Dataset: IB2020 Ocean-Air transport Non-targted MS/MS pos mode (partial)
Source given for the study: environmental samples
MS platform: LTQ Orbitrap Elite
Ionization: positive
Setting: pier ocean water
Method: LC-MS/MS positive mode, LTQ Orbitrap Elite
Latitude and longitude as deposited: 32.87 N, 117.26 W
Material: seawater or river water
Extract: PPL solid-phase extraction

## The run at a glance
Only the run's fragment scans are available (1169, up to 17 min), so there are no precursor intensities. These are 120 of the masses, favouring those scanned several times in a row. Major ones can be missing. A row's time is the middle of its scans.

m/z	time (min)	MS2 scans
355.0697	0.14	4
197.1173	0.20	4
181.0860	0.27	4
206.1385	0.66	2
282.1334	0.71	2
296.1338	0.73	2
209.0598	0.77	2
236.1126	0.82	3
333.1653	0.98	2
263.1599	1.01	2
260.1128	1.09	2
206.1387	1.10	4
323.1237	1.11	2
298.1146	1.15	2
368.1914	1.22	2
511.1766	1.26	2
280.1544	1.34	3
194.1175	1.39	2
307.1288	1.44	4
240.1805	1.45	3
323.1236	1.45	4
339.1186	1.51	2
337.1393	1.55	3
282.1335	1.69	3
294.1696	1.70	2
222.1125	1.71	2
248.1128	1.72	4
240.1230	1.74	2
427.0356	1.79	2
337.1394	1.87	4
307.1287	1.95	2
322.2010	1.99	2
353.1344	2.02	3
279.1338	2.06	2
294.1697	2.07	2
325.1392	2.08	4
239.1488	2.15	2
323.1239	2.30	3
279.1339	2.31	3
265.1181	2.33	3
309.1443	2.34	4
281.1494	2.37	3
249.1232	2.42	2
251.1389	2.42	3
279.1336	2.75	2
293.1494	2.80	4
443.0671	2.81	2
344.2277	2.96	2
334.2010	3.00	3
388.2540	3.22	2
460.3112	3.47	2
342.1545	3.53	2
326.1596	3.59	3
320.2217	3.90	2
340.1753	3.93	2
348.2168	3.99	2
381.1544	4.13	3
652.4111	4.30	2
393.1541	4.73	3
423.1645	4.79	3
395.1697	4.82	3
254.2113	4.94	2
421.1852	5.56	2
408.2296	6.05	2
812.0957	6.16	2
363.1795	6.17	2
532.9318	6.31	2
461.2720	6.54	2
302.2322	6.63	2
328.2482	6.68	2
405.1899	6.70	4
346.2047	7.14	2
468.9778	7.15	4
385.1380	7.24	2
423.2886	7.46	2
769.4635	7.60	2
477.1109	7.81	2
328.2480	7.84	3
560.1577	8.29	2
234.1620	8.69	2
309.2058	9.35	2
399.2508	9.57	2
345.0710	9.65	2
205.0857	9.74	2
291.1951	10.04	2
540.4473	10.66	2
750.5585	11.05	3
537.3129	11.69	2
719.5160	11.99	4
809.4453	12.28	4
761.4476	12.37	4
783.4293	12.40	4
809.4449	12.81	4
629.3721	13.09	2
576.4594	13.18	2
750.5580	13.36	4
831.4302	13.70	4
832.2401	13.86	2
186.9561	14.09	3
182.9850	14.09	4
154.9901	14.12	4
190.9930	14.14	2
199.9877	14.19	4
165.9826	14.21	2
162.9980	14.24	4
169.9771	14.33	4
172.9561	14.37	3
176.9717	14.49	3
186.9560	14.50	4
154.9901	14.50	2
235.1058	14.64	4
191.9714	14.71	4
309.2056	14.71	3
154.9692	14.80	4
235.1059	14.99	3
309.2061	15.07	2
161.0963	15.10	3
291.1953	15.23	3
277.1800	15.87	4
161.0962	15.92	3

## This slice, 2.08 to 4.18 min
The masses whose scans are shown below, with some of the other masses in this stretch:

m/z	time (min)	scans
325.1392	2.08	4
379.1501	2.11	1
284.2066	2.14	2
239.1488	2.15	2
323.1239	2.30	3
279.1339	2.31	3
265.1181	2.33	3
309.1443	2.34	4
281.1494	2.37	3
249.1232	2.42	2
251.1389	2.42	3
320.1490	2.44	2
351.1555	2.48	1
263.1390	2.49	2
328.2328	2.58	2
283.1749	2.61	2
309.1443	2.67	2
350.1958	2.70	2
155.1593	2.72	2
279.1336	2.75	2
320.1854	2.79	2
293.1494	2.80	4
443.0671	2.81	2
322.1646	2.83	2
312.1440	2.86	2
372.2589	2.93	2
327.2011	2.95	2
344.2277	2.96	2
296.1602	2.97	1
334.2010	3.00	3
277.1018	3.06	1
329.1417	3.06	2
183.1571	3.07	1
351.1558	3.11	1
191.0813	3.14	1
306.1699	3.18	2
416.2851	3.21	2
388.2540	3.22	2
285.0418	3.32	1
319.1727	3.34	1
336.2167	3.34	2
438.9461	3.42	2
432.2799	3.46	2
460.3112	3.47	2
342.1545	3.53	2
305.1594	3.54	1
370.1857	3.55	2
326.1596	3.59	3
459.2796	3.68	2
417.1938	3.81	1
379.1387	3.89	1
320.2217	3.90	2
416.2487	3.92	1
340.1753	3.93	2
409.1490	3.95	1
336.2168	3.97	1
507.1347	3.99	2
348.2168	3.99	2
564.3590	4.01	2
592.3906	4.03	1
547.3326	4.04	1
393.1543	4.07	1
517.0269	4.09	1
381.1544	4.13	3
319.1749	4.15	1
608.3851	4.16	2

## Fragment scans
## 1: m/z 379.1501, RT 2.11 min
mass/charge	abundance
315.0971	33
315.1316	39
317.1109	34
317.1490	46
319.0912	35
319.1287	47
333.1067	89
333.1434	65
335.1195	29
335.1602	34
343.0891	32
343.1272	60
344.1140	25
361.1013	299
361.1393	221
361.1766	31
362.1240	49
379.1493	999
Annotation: Precursor loses H2O to 361.1393, 2 H2O to 343.1272, CH2O2 to 333.1434, C2H6O to 333.1067.

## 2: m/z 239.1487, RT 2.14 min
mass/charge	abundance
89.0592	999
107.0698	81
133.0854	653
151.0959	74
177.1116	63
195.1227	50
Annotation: Ion formula C10H23O6+; adduct and structure open. Likely class: Organooxygen compounds. May be an in-source fragment.
Peaks: 195.1227 C8H19O5+ | 177.1116 C8H17O4+ | 151.0959 C6H15O4+ | 133.0854 C6H13O3+ | 107.0698 C4H11O3+ | 89.0592 C4H9O2+

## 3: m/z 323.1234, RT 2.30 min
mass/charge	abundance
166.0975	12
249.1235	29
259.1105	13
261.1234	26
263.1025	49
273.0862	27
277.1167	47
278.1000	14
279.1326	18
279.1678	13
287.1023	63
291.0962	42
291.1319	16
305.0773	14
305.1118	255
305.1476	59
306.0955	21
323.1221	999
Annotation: Ion formula C15H19N2O6+; adduct and structure open.
Peaks: 323.1221 C15H19N2O6+ (precursor) | 306.0955 C15H16NO6+ | 305.1118 C15H17N2O5+ | 291.0962 C14H15N2O5+ | 287.1023 C15H15N2O4+ | 279.1326 C14H19N2O4+ | 277.1167 C14H17N2O4+ | 273.0862 C14H13N2O4+ | 263.1025 C13H15N2O4+

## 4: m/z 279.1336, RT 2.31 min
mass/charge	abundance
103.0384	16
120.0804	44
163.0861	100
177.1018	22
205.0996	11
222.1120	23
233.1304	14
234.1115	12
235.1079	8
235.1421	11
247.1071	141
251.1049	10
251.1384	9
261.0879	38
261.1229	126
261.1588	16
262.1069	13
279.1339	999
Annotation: Ion formula C14H19N2O4+; adduct and structure open.
Peaks: 279.1339 C14H19N2O4+ (precursor) | 262.1069 C14H16NO4+ | 261.1229 C14H17N2O3+ | 251.1384 C13H19N2O3+ | 247.1071 C13H15N2O3+ | 234.1115 C13H16NO3+ | 222.1120 C12H16NO3+ | 177.1018 C10H13N2O+ | 163.0861 C9H11N2O+ | 120.0804 C8H10N+ | 103.0384 C4H7O3+

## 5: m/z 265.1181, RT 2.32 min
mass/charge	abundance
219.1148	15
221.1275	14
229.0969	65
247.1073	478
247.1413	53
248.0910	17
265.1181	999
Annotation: Ion C13H17N2O4+, likely [M+H]+ of C13H16N2O4; structure open.
Peaks: 265.1181 C13H17N2O4+ (precursor) | 247.1073 C13H15N2O3+ | 229.0969 C13H13N2O2+

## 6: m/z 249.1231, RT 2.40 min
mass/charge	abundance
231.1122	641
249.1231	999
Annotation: Ion formula C13H17N2O3+; adduct and structure open.
Peaks: 249.1231 C13H17N2O3+ (precursor) | 231.1122 C13H15N2O2+

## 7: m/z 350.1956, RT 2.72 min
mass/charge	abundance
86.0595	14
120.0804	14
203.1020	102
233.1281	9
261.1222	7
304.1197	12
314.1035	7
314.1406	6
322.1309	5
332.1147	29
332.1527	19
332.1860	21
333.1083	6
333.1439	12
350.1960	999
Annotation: Small ions: 120.0804 C8H10N+, 86.0595 C4H8NO+.

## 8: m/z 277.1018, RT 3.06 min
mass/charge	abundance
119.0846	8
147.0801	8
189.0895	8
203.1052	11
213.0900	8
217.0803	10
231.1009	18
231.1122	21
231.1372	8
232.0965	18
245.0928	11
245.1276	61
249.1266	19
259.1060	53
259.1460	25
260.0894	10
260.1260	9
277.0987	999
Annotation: Reads as calcium adduct ion (CaC10H23NO3S+).

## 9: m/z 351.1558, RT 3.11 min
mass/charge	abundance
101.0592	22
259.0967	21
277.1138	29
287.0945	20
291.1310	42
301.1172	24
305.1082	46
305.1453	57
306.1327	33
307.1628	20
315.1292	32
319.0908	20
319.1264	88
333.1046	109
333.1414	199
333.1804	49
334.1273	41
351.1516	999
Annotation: Best ion formula, uncertain: C17H23N2O6+. A better scan would help confirm this.

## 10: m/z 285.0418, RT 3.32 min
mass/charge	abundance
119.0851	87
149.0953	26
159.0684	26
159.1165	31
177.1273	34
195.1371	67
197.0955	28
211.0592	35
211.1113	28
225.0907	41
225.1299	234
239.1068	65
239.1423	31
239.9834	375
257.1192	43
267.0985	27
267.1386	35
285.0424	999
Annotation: Precursor loses C2H7N to 239.9834. Small ions: 149.0953 C10H13O+, 119.0851 C9H11+.

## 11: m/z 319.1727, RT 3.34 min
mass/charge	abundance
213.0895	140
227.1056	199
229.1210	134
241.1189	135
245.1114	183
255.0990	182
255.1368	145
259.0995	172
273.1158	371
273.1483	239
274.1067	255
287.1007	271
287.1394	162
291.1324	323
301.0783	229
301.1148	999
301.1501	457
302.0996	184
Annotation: Reads as calcium adduct ion (CaC13H31N2O2S+).

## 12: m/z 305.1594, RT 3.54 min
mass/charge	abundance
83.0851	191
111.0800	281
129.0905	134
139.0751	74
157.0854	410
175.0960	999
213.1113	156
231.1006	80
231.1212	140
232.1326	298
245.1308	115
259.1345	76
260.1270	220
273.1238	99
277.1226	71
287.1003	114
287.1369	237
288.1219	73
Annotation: Ion C14H25O7+, likely [M+H]+ of C14H24O7; structure open.
Peaks: 231.1212 C11H19O5+ | 213.1113 C11H17O4+ | 175.0960 C8H15O4+ | 157.0854 C8H13O3+ | 139.0751 C8H11O2+ | 129.0905 C7H13O2+ | 111.0800 C7H11O+ | 83.0851 C6H11+

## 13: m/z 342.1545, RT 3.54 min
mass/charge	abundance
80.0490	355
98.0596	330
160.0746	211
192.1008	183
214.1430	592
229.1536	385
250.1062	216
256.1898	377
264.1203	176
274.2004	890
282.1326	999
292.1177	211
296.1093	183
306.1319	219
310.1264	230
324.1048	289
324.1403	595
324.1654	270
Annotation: Ion formula C16H24NO7+; adduct and structure open. A better scan would help confirm this.
Peaks: 310.1264 C15H20NO6+ | 306.1319 C16H20NO5+ | 292.1177 C15H18NO5+ | 282.1326 C14H20NO5+ | 250.1062 C13H16NO4+ | 214.1430 C11H20NO3+ | 192.1008 C11H14NO2+ | 160.0746 C10H10NO+ | 98.0596 C5H8NO+ | 80.0490 C5H6N+

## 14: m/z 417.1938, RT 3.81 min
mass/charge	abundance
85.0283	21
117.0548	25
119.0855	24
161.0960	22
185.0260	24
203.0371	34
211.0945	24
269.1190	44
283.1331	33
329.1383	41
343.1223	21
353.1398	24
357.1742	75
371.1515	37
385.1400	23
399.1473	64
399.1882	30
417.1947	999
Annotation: Precursor loses C2H6O to 371.1515. Small ions: 119.0855 C9H11+, 85.0283 C4H5O2+.

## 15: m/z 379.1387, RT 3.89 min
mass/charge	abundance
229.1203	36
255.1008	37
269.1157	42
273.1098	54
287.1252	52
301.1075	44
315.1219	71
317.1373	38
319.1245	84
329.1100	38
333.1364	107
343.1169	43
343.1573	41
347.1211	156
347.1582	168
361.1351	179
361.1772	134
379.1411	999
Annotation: Precursor loses 2 H2O to 343.1169, CH2O2 + H2O to 315.1219.

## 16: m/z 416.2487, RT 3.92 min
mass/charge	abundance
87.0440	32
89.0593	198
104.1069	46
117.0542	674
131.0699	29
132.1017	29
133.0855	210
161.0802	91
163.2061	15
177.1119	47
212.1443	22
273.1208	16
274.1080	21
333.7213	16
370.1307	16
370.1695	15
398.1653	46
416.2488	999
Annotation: Tentatively COC(=O)COCCOCCOCCOCCOCCOCCOCCO (C17H34O10, [M+NH4]+). Likely class: Carboxylic acids and derivatives.
Chance of each structure for C17H34O10 [M+NH4]+: COC(=O)COCCOCCOCCOCCOCCOCCOCCO, p=0.68 | O=C(O)CCOCCOCCOCCOCCOCCOCCOCCO, p=0.04 | none of these, p=0.28
Peaks: 416.2488 C17H38NO10+ (precursor) | 177.1119 C8H17O4+ | 161.0802 C7H13O4+ | 133.0855 C6H13O3+ | 131.0699 C6H11O3+ | 117.0542 C5H9O3+ | 89.0593 C4H9O2+ | 87.0440 C4H7O2+

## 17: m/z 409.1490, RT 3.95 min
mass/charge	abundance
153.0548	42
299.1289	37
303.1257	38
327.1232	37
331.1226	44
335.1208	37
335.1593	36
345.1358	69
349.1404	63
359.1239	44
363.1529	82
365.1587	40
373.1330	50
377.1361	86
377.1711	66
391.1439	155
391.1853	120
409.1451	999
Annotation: Precursor loses CO2 to 365.1587.

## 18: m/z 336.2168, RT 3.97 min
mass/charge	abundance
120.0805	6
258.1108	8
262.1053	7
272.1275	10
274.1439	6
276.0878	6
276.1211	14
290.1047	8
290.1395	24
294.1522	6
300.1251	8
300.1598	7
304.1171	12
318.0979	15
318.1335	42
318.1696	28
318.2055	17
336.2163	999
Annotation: Reads as calcium adduct ion (CaC13H34N3O4+).

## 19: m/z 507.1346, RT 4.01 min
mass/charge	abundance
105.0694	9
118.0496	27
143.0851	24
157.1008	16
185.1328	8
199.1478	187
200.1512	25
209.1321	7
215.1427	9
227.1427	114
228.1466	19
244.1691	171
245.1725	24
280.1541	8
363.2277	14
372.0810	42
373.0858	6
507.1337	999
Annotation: Small ions: 157.1008 C12H13+, 143.0851 C11H11+, 118.0496 C4H8NO3+.

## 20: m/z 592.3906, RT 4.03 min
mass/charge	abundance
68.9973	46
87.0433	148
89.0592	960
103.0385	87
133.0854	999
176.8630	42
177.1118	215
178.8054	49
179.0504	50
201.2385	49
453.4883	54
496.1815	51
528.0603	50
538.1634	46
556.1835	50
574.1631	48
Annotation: Ion C26H58NO13+, likely [M+NH4]+ of C26H54O13; structure open. Likely class: Organooxygen compounds.
Peaks: 177.1118 C8H17O4+ | 133.0854 C6H13O3+ | 103.0385 C4H7O3+ | 89.0592 C4H9O2+ | 87.0433 C4H7O2+ | 68.9973 C3HO2+

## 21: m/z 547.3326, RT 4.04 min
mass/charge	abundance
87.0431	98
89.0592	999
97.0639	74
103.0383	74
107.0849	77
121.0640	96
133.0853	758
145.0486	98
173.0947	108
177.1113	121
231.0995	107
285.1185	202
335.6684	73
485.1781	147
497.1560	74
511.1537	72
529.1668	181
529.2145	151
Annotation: [M+H]+ of C24H50O13, probably dodecaethylene glycol, OCCOCCOCCOCCOCCOCCOCCOCCOCCOCCOCCOCCO. Likely class: Organooxygen compounds.
Chance of each structure for C24H50O13 [M+H]+: dodecaethylene glycol, OCCOCCOCCOCCOCCOCCOCCOCCOCCOCCOCCOCCO, p=0.83 | OCCOCCOCCOCCOCCOCCCCOCCOCCOCCOCCOCCOO, p=0.05 | none of these, p=0.12
Peaks: 177.1113 C8H17O4+ (piece *CCOCCOCCOCCO) | 173.0947 C12H13O+ | 145.0486 C6H9O4+ | 133.0853 C6H13O3+ (piece *CCOCCOCCO) | 121.0640 C8H9O+ | 107.0849 C8H11+ | 103.0383 C4H7O3+ | 97.0639 C6H9O+ | 89.0592 C4H9O2+ (piece *CCOCCO) | 87.0431 C4H7O2+

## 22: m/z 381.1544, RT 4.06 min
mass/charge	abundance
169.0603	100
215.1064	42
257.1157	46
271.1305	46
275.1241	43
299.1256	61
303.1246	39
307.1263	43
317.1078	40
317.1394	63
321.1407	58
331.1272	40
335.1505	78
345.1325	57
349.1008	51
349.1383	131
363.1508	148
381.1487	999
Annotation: Precursor loses 2 H2O to 345.1325. Small ions: 169.0603 C7H9N2O3+.

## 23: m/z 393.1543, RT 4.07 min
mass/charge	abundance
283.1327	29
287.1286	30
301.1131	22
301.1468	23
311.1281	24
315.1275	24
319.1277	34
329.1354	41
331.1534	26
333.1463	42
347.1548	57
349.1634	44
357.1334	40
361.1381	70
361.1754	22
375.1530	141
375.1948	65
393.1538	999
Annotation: Ion formula C20H25O8+; adduct and structure open. A better scan would help confirm this.

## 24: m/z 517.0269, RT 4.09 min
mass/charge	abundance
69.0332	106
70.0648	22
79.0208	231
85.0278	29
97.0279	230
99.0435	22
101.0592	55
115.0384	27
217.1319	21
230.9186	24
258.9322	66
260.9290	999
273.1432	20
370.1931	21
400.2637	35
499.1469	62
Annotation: Small ions: 101.0592 C5H9O2+, 97.0279 C5H5O2+, 69.0332 C4H5O+.

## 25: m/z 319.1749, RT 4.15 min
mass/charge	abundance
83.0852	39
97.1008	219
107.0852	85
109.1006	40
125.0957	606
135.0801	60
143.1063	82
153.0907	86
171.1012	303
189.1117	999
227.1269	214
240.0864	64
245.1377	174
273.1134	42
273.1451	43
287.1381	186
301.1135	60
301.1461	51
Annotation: Tentative formulas, best first: C15H27O7+, score 0.82. If right, neutral C15H26O7, [M+H]+. Assuming C15H27O7+: fragments: 245.1377 C12H21O5+, 227.1269 C12H19O4+, 189.1117 C9H17O4+, 171.1012 C9H15O3+, 153.0907 C9H13O2+, 143.1063 C8H15O2+, 135.0801 C9H11O+, 125.0957 C8H13O+, 107.0852 C8H11+, 97.1008 C7H13+.

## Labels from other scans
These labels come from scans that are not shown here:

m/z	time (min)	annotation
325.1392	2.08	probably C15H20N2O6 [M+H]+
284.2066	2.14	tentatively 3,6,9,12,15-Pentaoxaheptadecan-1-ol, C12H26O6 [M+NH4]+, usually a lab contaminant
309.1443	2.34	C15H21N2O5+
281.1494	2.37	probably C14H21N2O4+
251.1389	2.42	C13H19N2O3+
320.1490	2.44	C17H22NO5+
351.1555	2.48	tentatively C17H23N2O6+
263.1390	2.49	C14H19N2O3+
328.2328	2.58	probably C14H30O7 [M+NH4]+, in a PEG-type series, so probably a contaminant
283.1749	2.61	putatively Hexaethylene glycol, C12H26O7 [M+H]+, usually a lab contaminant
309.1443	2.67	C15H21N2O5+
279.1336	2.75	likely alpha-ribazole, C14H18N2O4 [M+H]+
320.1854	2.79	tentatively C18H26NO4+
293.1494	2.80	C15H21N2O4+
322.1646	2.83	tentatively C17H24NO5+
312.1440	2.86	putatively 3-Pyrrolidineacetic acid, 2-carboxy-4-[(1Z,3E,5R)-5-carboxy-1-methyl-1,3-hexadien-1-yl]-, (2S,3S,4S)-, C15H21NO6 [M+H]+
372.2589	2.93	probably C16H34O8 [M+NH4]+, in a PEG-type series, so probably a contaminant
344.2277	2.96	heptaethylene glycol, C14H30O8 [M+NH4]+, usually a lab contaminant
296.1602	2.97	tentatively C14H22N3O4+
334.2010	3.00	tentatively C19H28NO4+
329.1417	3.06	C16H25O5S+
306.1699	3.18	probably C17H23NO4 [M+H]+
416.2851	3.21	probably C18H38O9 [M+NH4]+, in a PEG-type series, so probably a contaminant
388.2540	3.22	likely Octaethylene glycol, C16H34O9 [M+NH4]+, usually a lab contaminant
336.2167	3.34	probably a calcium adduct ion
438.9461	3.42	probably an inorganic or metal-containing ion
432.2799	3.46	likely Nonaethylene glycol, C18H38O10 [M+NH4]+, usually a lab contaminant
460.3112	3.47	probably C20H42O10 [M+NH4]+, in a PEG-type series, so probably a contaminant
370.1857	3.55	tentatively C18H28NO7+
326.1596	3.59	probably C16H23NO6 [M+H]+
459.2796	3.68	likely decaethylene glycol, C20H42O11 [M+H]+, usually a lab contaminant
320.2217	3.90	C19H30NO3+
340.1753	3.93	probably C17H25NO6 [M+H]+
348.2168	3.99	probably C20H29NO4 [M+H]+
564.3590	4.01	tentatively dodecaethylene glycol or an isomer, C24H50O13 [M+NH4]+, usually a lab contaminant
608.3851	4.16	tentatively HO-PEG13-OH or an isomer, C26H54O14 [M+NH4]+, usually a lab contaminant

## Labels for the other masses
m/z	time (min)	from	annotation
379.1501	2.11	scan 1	not assigned
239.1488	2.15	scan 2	C10H23O6+, in a PEG-type series, so probably a contaminant
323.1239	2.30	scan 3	C15H19N2O6+
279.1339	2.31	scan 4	C14H19N2O4+
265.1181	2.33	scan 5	probably C13H16N2O4 [M+H]+
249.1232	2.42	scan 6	C13H17N2O3+
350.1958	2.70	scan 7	not assigned
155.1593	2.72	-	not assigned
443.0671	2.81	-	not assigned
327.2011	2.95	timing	probably [M+H]+ of the molecule that gives 344.2277 (heptaethylene glycol), usually a lab contaminant
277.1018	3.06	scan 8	probably a calcium adduct ion
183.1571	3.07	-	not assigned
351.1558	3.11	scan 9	tentatively C17H23N2O6+
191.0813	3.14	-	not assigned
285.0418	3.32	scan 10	not assigned
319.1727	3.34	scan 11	probably a calcium adduct ion
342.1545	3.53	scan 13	probably C16H24NO7+
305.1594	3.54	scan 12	probably C14H24O7 [M+H]+
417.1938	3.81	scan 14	not assigned
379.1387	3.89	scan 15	not assigned
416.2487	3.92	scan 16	tentatively COC(=O)COCCOCCOCCOCCOCCOCCOCCO, C17H34O10 [M+NH4]+, usually a lab contaminant
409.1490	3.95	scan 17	not assigned
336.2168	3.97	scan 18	probably a calcium adduct ion
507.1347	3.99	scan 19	not assigned
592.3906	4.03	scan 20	probably C26H54O13 [M+NH4]+
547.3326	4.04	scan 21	likely dodecaethylene glycol, C24H50O13 [M+H]+, usually a lab contaminant
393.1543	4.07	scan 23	probably C20H25O8+
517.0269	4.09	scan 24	not assigned
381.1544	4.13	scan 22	not assigned
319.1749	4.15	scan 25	not assigned

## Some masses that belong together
- At 2.96 min, 2 masses probably come from one molecule, heptaethylene glycol (C14H30O8), usually a lab contaminant: 344.2277 [M+NH4]+ and 327.2011 [M+H]+.